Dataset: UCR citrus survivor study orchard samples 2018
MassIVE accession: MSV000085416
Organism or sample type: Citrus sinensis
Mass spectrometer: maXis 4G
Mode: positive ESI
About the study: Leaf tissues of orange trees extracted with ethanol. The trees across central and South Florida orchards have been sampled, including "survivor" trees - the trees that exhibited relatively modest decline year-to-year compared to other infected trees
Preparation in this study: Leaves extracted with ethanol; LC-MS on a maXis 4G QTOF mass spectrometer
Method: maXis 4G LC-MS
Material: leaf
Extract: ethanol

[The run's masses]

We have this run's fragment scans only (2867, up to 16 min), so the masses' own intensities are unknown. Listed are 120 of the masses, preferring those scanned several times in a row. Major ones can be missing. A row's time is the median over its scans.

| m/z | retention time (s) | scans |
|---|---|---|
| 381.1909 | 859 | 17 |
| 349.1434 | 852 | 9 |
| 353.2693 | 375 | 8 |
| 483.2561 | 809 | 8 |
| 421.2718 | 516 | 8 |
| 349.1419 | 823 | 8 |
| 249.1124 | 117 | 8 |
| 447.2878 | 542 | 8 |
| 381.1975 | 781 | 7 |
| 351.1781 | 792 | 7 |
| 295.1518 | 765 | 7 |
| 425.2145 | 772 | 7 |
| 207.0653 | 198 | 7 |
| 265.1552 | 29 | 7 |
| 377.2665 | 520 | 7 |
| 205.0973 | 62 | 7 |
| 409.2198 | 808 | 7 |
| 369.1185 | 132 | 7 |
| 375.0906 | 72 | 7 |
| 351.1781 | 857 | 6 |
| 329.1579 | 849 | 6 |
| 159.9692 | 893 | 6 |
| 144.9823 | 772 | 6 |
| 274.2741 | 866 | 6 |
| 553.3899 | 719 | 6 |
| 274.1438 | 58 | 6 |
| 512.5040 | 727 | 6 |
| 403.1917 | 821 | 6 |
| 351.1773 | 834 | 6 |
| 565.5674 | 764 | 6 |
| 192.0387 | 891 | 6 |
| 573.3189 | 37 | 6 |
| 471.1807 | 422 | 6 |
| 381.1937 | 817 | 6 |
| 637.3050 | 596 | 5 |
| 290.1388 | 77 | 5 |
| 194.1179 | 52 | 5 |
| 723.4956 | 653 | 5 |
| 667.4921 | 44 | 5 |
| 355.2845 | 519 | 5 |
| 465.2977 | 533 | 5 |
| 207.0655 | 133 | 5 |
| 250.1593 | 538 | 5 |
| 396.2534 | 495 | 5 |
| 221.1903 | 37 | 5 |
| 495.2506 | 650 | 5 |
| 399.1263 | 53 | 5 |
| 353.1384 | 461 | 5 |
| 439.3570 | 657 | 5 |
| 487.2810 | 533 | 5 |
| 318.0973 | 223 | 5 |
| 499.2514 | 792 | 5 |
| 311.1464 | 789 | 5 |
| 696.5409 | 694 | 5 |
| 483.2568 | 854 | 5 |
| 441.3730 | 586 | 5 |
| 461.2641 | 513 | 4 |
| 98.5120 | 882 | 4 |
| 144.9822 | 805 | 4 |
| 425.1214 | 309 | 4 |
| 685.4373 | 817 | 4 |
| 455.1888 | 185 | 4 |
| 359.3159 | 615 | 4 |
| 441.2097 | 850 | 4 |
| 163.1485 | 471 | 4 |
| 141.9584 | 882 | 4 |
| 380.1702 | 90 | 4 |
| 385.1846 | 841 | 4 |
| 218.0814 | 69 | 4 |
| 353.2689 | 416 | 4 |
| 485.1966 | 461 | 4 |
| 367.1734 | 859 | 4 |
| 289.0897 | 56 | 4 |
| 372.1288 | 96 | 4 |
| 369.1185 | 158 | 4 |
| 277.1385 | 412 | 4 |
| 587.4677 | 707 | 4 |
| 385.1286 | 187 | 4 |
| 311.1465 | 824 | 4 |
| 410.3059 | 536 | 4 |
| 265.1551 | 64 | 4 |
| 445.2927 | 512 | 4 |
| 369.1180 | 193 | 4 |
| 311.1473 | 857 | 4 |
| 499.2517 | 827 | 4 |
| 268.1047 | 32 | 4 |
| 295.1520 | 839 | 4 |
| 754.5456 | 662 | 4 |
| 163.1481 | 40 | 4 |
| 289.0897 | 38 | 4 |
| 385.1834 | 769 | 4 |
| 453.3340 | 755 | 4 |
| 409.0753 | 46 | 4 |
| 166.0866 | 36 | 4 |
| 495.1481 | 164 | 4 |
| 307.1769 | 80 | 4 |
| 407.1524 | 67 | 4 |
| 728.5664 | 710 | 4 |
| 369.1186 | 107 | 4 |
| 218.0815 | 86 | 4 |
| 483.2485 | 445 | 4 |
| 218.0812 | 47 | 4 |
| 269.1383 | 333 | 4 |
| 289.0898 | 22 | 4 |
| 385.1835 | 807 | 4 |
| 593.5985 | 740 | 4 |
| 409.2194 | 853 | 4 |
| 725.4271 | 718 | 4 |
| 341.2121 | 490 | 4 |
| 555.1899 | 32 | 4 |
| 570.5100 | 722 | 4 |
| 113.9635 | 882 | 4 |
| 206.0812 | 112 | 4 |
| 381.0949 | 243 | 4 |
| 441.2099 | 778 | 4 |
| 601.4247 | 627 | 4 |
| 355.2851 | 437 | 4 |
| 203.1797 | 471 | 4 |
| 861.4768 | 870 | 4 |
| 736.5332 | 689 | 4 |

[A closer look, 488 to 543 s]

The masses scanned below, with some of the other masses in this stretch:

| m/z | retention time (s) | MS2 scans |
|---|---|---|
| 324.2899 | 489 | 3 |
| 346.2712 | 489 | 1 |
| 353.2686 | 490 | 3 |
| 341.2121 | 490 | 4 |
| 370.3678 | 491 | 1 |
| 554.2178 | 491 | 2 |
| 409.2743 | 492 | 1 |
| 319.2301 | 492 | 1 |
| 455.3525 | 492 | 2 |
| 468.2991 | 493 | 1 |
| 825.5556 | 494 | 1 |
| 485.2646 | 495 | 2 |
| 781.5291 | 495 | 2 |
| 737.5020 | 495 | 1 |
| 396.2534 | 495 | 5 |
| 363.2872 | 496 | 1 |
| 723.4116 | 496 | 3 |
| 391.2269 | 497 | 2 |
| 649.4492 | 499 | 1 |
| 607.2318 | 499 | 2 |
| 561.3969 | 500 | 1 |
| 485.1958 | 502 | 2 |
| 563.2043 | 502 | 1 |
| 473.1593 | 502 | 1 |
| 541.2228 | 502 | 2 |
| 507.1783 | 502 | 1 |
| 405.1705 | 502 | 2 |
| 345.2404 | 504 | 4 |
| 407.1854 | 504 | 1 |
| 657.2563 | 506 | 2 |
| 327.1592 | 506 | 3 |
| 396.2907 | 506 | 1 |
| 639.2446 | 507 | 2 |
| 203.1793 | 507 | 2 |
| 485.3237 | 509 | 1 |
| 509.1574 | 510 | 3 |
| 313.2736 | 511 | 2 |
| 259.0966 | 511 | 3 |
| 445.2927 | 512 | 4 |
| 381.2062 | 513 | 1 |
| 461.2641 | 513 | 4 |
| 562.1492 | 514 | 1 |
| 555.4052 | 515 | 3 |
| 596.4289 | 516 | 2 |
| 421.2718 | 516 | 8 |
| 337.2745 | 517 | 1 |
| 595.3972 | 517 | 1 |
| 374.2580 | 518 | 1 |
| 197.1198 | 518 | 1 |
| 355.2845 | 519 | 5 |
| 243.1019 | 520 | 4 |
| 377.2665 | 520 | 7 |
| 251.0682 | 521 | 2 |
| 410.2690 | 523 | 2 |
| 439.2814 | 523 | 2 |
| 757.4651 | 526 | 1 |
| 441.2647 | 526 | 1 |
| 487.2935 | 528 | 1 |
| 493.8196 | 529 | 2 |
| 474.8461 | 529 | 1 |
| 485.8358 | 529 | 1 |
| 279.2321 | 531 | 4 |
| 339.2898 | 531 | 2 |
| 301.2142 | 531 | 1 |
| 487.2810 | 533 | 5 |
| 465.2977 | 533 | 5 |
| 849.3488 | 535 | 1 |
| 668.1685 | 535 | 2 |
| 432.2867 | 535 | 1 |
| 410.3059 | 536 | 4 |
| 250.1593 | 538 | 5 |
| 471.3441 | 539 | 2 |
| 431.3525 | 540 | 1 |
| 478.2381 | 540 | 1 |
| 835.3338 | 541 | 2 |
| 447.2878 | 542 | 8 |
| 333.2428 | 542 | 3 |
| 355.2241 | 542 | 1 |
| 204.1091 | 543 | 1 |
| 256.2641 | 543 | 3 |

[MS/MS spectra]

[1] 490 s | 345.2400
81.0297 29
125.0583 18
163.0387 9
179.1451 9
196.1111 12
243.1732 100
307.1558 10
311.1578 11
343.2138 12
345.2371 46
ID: Tentative composition C20H34NaO3+. Confidence 0.60.
Fragment ions:
345.2371 = precursor
243.1732 = C17H23O+

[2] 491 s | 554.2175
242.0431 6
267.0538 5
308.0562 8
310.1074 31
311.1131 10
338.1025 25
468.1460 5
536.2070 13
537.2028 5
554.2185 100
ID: Precursor loses H2O to 536.2070. Tentative formulas, best first: C25H36N3O9S+, score 0.30. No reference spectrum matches.

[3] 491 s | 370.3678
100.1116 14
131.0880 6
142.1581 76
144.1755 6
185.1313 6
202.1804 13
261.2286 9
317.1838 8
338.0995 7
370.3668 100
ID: The ion is C23H48NO2+. Confidence 0.91.
Fragment ions:
370.3668 = precursor
202.1804 = C11H24NO2+ loss of C12H24
144.1755 = C9H22N+
142.1581 = C9H20N+
100.1116 = C6H14N+

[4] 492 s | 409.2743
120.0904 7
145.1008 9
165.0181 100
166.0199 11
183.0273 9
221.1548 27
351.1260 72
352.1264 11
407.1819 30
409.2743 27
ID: Tentative composition C27H37O3+. A better scan would help confirm this. Much of the strong signal is not assigned to this ion.

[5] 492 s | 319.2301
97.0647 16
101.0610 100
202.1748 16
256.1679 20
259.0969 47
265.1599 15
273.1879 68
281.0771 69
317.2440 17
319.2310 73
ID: Precursor loses C2H6O to 273.1879. Fragments with one fitting formula: 97.0647 C6H9O+. Formula: undetermined. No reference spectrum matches.

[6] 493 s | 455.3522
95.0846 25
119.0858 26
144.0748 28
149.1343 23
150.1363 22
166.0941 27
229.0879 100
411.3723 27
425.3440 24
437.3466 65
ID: The ion is C30H47O3+.

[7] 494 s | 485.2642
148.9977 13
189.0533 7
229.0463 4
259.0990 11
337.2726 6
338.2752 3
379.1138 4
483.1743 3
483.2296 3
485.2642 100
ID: Tentative composition C23H43NaO7P+. A better scan would help confirm this.

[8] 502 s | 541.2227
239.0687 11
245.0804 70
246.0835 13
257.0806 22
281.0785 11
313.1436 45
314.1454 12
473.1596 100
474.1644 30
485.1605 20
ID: Likely formula C33H32O7 ([M+H]+, ion C33H33O7+). Confidence 0.98. Likely class: Coumarins and derivatives.
Fragment ions:
485.1605 = C29H25O7+ loss of C4H8
473.1596 = C28H25O7+ loss of C5H8
313.1436 = C19H21O4+
257.0806 = C15H13O4+
245.0804 = C14H13O4+

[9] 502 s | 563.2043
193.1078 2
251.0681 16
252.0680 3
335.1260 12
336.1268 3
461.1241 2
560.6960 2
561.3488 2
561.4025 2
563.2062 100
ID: Appears at about the same time as scan 8, and together they fit one molecule, C33H32O7, as [M+H]+ there and [M+Na]+ here. So this ion is probably C33H32NaO7+.
Fragment ions:
563.2062 = precursor
335.1260 = C19H20NaO4+
251.0681 = C14H12NaO3+
193.1078 = C8H17O5+

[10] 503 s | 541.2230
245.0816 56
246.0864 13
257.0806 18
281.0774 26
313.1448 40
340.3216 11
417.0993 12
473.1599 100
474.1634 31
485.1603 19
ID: Likely formula C33H32O7 ([M+H]+, ion C33H33O7+). Confidence 0.96. Likely class: Coumarins and derivatives.
Fragment ions:
485.1603 = C29H25O7+ loss of C4H8
473.1599 = C28H25O7+ loss of C5H8
257.0806 = C15H13O4+
245.0816 = C14H13O4+

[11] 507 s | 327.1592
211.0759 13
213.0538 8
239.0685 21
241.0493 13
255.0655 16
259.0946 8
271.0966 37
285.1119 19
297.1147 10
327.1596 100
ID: Likely formula C20H22O4 ([M+H]+, ion C20H23O4+). Confidence 0.96.
Fragment ions:
327.1596 = precursor
285.1119 = C17H17O4+ loss of C3H6
271.0966 = C16H15O4+ loss of C4H8
255.0655 = C15H11O4+ loss of C5H12
241.0493 = C14H9O4+ loss of C6H14
213.0538 = C13H9O3+ loss of C7H14O
211.0759 = C14H11O2+ loss of C6H12O2
Chance of each structure for C20H22O4 [M+H]+:
0.29 Dentatin, C=CC(C)(C)c1c2c(c(OC)c3ccc(=O)oc13)C=CC(C)(C)O2
0.17 C=CC(C)(C)c1c(OC)c2c(c3ccc(=O)oc13)OC(C)(C)C=C2
0.54 other

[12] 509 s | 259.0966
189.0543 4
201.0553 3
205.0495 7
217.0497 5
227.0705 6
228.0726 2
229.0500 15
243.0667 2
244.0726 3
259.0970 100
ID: The ion is C15H15O4+. Confidence 1.00. Likely class: Coumarins and derivatives.
Fragment ions:
259.0970 = precursor
244.0726 = C14H12O4+•
229.0500 = C13H9O4+ loss of C2H6
227.0705 = C14H11O3+ loss of CH4O
217.0497 = C12H9O4+ loss of C3H6
205.0495 = C11H9O4+ loss of C4H6
201.0553 = C12H9O3+ loss of C3H6O
189.0543 = C11H9O3+ loss of C4H6O

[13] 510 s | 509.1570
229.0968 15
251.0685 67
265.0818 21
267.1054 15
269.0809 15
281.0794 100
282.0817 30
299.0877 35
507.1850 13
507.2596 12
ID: Tentative composition C26H30KO8+. A better scan would help confirm this. Confidence 0.78.
Fragment ions:
299.0877 = C12H20KO6+
281.0794 = C12H18KO5+
269.0809 = C16H13O4+
251.0685 = C11H16KO4+

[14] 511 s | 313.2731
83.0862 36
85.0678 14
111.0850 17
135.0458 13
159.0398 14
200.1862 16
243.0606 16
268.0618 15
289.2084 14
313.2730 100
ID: Tentative composition C19H37O3+. A better scan would help confirm this.

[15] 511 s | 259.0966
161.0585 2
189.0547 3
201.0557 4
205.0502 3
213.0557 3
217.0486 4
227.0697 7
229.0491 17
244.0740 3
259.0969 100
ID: Likely formula C15H14O4 ([M+H]+, ion C15H15O4+). Confidence 0.90.
Fragment ions:
259.0969 = precursor
229.0491 = C13H9O4+ loss of C2H6
227.0697 = C14H11O3+ loss of CH4O
217.0486 = C12H9O4+ loss of C3H6
205.0502 = C11H9O4+ loss of C4H6
189.0547 = C11H9O3+ loss of C4H6O
Chance of each structure for C15H14O4 [M+H]+:
0.24 Xanthoxyletin, COc1c2c(cc3oc(=O)ccc13)OC(C)(C)C=C2
0.07 5-Methoxyseselin, COc1cc2c(c3oc(=O)ccc13)C=CC(C)(C)O2
0.69 other

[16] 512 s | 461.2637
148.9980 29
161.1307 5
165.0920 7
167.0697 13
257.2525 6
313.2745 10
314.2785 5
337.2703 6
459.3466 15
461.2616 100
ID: Tentative composition C21H43NaO7P+. A better scan would help confirm this. Confidence 0.78.
Fragment ions:
461.2616 = precursor
337.2703 = C19H38NaO3+ loss of C2H5O4P
313.2745 = C19H37O3+ loss of C2H6NaO4P
167.0697 = C9H11O3+
148.9980 = C2H7NaO4P+
Chance of each structure for C21H43O7P [M+Na]+:
0.15 CCCCCCCCCCCCCCCC(=O)OCC(O)COP(=O)(O)OCC
0.03 CCCCCCCCCCCCCCCC(=O)OCC(O)COP(=O)(OC)OC
0.82 other

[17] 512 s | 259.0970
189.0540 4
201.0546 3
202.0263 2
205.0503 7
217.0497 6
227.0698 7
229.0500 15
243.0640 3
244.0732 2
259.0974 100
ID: The ion is C15H15O4+. Confidence 1.00.
Fragment ions:
259.0974 = precursor
244.0732 = C14H12O4+•
229.0500 = C13H9O4+ loss of C2H6
227.0698 = C14H11O3+ loss of CH4O
217.0497 = C12H9O4+ loss of C3H6
205.0503 = C11H9O4+ loss of C4H6
202.0263 = C11H6O4+•
201.0546 = C12H9O3+ loss of C3H6O
189.0540 = C11H9O3+ loss of C4H6O

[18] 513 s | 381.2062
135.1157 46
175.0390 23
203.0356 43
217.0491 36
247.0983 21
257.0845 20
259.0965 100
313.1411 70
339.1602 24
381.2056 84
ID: Tentative composition C24H29O4+.

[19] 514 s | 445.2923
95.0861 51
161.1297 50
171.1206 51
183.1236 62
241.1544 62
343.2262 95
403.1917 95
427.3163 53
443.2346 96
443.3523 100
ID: Fragments with one fitting formula: 95.0861 C7H11+. Formula: undetermined. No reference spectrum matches.

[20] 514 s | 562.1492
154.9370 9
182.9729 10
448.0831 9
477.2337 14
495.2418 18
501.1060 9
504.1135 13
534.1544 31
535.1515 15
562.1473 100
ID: Tentative composition C33H24NO8+. A better scan would help confirm this.

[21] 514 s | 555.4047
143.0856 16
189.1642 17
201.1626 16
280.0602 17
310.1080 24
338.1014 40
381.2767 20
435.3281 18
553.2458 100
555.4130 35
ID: Tentative composition C35H55O5+. Much of the strong signal is not assigned to this ion.

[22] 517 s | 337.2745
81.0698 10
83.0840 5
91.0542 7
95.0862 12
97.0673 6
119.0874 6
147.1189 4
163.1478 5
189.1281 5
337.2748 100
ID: The ion is C21H37O3+.

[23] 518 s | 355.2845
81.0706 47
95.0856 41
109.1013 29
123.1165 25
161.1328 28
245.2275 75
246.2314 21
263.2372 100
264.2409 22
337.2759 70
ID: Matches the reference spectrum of MG 18:2: C21H38O4, ion [M+H]+. Belongs to monoacylglycerol.
Fragment ions:
263.2372 = C18H31O+ loss of C3H8O3
161.1328 = C12H17+
123.1165 = C9H15+
109.1013 = C8H13+
95.0856 = C7H11+
81.0706 = C6H9+

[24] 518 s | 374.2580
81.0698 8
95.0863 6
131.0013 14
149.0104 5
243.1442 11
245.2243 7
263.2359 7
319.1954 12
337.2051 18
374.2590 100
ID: Fragments with one fitting formula: 81.0698 C6H9+. Formula: undetermined. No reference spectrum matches.

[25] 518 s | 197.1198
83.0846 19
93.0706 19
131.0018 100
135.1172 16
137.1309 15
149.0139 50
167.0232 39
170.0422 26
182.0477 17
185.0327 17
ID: Fragments with one fitting formula: 135.1172 C10H15+. Formula: undetermined. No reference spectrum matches.

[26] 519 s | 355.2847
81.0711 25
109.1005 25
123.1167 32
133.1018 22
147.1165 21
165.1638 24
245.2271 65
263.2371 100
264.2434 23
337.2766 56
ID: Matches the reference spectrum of MG 18:2: C21H38O4, ion [M+H]+.
Fragment ions:
263.2371 = C18H31O+ loss of C3H8O3
245.2271 = C18H29+
165.1638 = C12H21+ loss of C9H18O4
147.1165 = C11H15+
133.1018 = C10H13+
123.1167 = C9H15+
109.1005 = C8H13+

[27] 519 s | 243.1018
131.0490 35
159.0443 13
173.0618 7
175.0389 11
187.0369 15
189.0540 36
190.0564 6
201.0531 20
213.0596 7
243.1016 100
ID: The ion is C15H15O3+. A better scan would help confirm this. Confidence 0.97.
Fragment ions:
243.1016 = precursor
189.0540 = C11H9O3+ loss of C4H6
175.0389 = C10H7O3+ loss of C5H8
159.0443 = C10H7O2+ loss of C5H8O
131.0490 = C9H7O+ loss of C6H8O2

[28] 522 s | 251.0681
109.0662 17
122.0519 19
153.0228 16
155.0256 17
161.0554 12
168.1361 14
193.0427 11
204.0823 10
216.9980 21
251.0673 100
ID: Tentative composition C14H12NaO3+. A better scan would help confirm this.

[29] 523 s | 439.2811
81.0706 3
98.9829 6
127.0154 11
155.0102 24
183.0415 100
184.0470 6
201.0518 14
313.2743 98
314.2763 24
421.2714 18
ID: Tentatively CCCCCCCCCCCCCCCC(=O)OCC(O)COP(=O)(O)OCC or a related isomer (C21H43O7P, [M+H]+). Confidence 0.67. Likely class: Glycerophospholipids.
Fragment ions:
421.2714 = C21H42O6P+ loss of H2O
313.2743 = C19H37O3+ loss of C2H7O4P
201.0518 = C5H14O6P+
183.0415 = C5H12O5P+
155.0102 = C3H8O5P+
127.0154 = C2H8O4P+

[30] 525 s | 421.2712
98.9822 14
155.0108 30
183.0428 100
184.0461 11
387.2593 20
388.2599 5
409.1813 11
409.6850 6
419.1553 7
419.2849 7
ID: Tentative composition C21H42O6P+. A better scan would help confirm this.

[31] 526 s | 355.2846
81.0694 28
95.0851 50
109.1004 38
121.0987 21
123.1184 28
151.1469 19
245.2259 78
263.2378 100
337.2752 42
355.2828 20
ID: [M+H]+ of MG 18:2, C21H38O4; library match, given at the level the spectrum supports. Belongs to monoacylglycerol.
Fragment ions:
355.2828 = precursor
263.2378 = C18H31O+ loss of C3H8O3
245.2259 = C18H29+
109.1004 = C8H13+
95.0851 = C7H11+
81.0694 = C6H9+

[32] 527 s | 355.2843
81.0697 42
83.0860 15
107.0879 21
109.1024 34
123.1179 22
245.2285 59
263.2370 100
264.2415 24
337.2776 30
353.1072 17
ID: The ion is C21H39O4+. A better scan would help confirm this.

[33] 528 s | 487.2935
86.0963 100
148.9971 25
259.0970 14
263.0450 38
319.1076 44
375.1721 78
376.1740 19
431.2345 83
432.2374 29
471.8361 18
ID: Fragments with one fitting formula: 86.0963 C5H12N+. Commonly read as 86.0963 (leucine or isoleucine immonium), though other structures fit. Formula: undetermined. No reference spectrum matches.

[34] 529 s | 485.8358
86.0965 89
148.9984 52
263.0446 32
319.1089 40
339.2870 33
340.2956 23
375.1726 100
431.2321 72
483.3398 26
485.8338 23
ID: Fragments with one fitting formula: 86.0965 C5H12N+. Commonly read as 86.0965 (leucine or isoleucine immonium), though other structures fit. Formula: undetermined. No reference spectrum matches.

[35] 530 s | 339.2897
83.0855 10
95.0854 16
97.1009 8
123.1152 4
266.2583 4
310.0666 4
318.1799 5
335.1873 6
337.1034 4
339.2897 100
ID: The ion is C21H39O3+.

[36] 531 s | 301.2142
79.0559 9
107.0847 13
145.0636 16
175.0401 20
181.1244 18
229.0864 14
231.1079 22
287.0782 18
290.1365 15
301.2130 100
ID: The ion is C18H30NaO2+. This ion alone may not settle the call.

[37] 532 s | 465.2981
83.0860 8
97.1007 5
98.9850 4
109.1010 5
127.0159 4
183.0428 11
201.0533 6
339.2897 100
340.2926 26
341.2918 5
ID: Likely formula C23H45O7P ([M+H]+, ion C23H46O7P+). Confidence 0.99.
Fragment ions:
339.2897 = C21H39O3+ loss of C2H7O4P
127.0159 = C2H8O4P+
109.1010 = C8H13+
97.1007 = C7H13+
83.0860 = C6H11+
Chance of each structure for C23H45O7P [M+H]+:
0.48 CCCCCCCCC=CCCCCCCCC(=O)OCC(O)COP(=O)(O)OCC
0.19 CCCCCCCCC=CCCCCCCCC(=O)OCC(O)COP(=O)(OC)OC
0.33 other

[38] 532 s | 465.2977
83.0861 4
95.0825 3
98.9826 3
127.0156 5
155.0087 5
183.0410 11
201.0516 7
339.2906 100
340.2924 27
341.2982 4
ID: Likely formula C23H45O7P ([M+H]+, ion C23H46O7P+). Confidence 0.99. Likely class: Glycerophospholipids.
Fragment ions:
339.2906 = C21H39O3+ loss of C2H7O4P
201.0516 = C5H14O6P+
183.0410 = C5H12O5P+
127.0156 = C2H8O4P+
83.0861 = C6H11+
Chance of each structure for C23H45O7P [M+H]+:
0.48 CCCCCCCCC=CCCCCCCCC(=O)OCC(O)COP(=O)(O)OCC
0.19 CCCCCCCCC=CCCCCCCCC(=O)OCC(O)COP(=O)(OC)OC
0.33 other

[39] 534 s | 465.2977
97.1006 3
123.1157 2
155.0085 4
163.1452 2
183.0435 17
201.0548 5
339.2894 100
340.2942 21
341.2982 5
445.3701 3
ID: Likely formula C23H45O7P ([M+H]+, ion C23H46O7P+). Confidence 0.99. Likely class: Glycerophospholipids.
Fragment ions:
339.2894 = C21H39O3+ loss of C2H7O4P
Chance of each structure for C23H45O7P [M+H]+:
0.48 CCCCCCCCC=CCCCCCCCC(=O)OCC(O)COP(=O)(O)OCC
0.19 CCCCCCCCC=CCCCCCCCC(=O)OCC(O)COP(=O)(OC)OC
0.33 other

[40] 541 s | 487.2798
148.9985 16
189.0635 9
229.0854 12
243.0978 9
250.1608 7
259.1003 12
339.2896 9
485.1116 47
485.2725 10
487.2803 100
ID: Elutes with scan 37, and the two masses fit one molecule, C23H45O7P, as [M+H]+ there and [M+Na]+ here. So this ion is probably C23H45NaO7P+.

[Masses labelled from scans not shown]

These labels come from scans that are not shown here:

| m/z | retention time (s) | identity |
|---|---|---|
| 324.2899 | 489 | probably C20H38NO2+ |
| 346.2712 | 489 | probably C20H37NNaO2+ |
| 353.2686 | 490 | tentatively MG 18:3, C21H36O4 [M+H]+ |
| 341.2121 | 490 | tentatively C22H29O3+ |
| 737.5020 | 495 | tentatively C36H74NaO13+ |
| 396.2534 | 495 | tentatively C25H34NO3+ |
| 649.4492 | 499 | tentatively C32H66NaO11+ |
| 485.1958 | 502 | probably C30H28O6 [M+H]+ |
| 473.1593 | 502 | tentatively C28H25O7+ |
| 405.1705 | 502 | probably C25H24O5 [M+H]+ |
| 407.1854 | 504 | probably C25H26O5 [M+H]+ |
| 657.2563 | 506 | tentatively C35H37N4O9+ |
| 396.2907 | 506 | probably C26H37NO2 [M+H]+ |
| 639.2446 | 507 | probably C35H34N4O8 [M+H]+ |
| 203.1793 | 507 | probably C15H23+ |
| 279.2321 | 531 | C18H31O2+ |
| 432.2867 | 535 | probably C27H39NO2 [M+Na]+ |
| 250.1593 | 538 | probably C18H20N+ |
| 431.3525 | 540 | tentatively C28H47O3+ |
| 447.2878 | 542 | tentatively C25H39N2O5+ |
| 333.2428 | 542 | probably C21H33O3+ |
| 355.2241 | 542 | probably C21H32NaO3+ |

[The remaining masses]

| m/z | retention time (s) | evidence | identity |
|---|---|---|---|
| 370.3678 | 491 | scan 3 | C23H48NO2+ |
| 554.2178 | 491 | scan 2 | not assigned |
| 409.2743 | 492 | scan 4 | tentatively C27H37O3+ (the spectrum may be mixed) |
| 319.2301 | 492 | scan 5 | not assigned |
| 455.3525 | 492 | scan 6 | probably C30H47O3+ |
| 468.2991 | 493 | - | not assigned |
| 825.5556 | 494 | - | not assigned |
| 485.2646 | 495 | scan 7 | tentatively C23H43NaO7P+ |
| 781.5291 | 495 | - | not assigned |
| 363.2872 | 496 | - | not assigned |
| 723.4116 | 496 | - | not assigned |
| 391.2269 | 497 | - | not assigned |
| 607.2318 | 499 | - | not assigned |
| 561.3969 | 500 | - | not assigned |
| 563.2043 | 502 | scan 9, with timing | probably [M+Na]+ of the molecule that gives 541.2228 (C33H32O7) |
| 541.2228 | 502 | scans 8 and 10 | probably C33H32O7 [M+H]+ |
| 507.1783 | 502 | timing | probably [M+Na]+ of the molecule that gives 485.1958 (C30H28O6) |
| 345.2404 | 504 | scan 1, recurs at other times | tentatively C20H34NaO3+ (perhaps background, or a peak's tail) |
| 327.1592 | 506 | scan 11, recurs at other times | probably C20H22O4 [M+H]+ (perhaps background, or a peak's tail) |
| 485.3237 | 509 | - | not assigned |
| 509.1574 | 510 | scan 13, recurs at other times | tentatively C26H30KO8+ (perhaps background, or a peak's tail) |
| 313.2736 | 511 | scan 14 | tentatively C19H37O3+ |
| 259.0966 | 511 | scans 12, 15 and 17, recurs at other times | probably C15H14O4 [M+H]+ (perhaps background, or a peak's tail) |
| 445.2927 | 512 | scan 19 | not assigned |
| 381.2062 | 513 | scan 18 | tentatively C24H29O4+ |
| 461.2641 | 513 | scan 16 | tentatively C21H43NaO7P+ |
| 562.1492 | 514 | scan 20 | tentatively C33H24NO8+ |
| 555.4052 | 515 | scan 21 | tentatively C35H55O5+ (the spectrum may be mixed) |
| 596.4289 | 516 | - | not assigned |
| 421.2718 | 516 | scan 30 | tentatively C21H42O6P+ |
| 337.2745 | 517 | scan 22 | probably C21H37O3+ |
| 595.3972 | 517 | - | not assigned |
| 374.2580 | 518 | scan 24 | not assigned |
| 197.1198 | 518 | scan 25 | not assigned |
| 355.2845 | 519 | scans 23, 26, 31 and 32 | putatively MG 18:2, C21H38O4 [M+H]+ |
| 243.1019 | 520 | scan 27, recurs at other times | probably C15H15O3+ (perhaps background, or a peak's tail) |
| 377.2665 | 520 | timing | probably [M+Na]+ of the molecule that gives 355.2845 (putatively MG 18:2) |
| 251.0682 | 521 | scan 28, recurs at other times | tentatively C14H12NaO3+ (perhaps background, or a peak's tail) |
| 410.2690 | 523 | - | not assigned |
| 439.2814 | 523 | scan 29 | tentatively CCCCCCCCCCCCCCCC(=O)OCC(O)COP(=O)(O)OCC or an isomer, C21H43O7P [M+H]+ |
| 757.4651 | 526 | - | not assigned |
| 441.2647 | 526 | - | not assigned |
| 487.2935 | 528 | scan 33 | not assigned |
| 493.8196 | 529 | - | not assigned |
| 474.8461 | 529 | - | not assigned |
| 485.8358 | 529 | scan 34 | not assigned |
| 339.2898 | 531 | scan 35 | probably C21H39O3+ |
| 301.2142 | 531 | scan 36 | probably C18H30NaO2+ |
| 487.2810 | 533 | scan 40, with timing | probably [M+Na]+ of the molecule that gives 465.2977 (C23H45O7P) |
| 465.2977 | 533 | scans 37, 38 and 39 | probably C23H45O7P [M+H]+ |
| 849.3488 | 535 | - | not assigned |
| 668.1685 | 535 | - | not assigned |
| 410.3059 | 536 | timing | probably [M+H]+ of the molecule that gives 432.2867 (C27H39NO2) |
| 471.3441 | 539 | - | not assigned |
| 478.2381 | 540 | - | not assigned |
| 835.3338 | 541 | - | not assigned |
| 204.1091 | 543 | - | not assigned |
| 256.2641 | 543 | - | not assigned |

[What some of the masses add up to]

- At 502 s, 2 masses probably come from one molecule, C30H28O6: 485.1958 [M+H]+ and 507.1783 [M+Na]+.
- At 502 s, 2 masses probably come from one molecule, C33H32O7: 541.2228 [M+H]+ and 563.2043 [M+Na]+.
- At 519 s, 2 masses probably come from one molecule, putatively MG 18:2 (C21H38O4): 355.2845 [M+H]+ and 377.2665 [M+Na]+.
- At 533 s, 2 masses probably come from one molecule, C23H45O7P: 465.2977 [M+H]+ and 487.2810 [M+Na]+.
- At 535 s, 2 masses probably come from one molecule, C27H39NO2: 432.2867 [M+Na]+ and 410.3059 [M+H]+.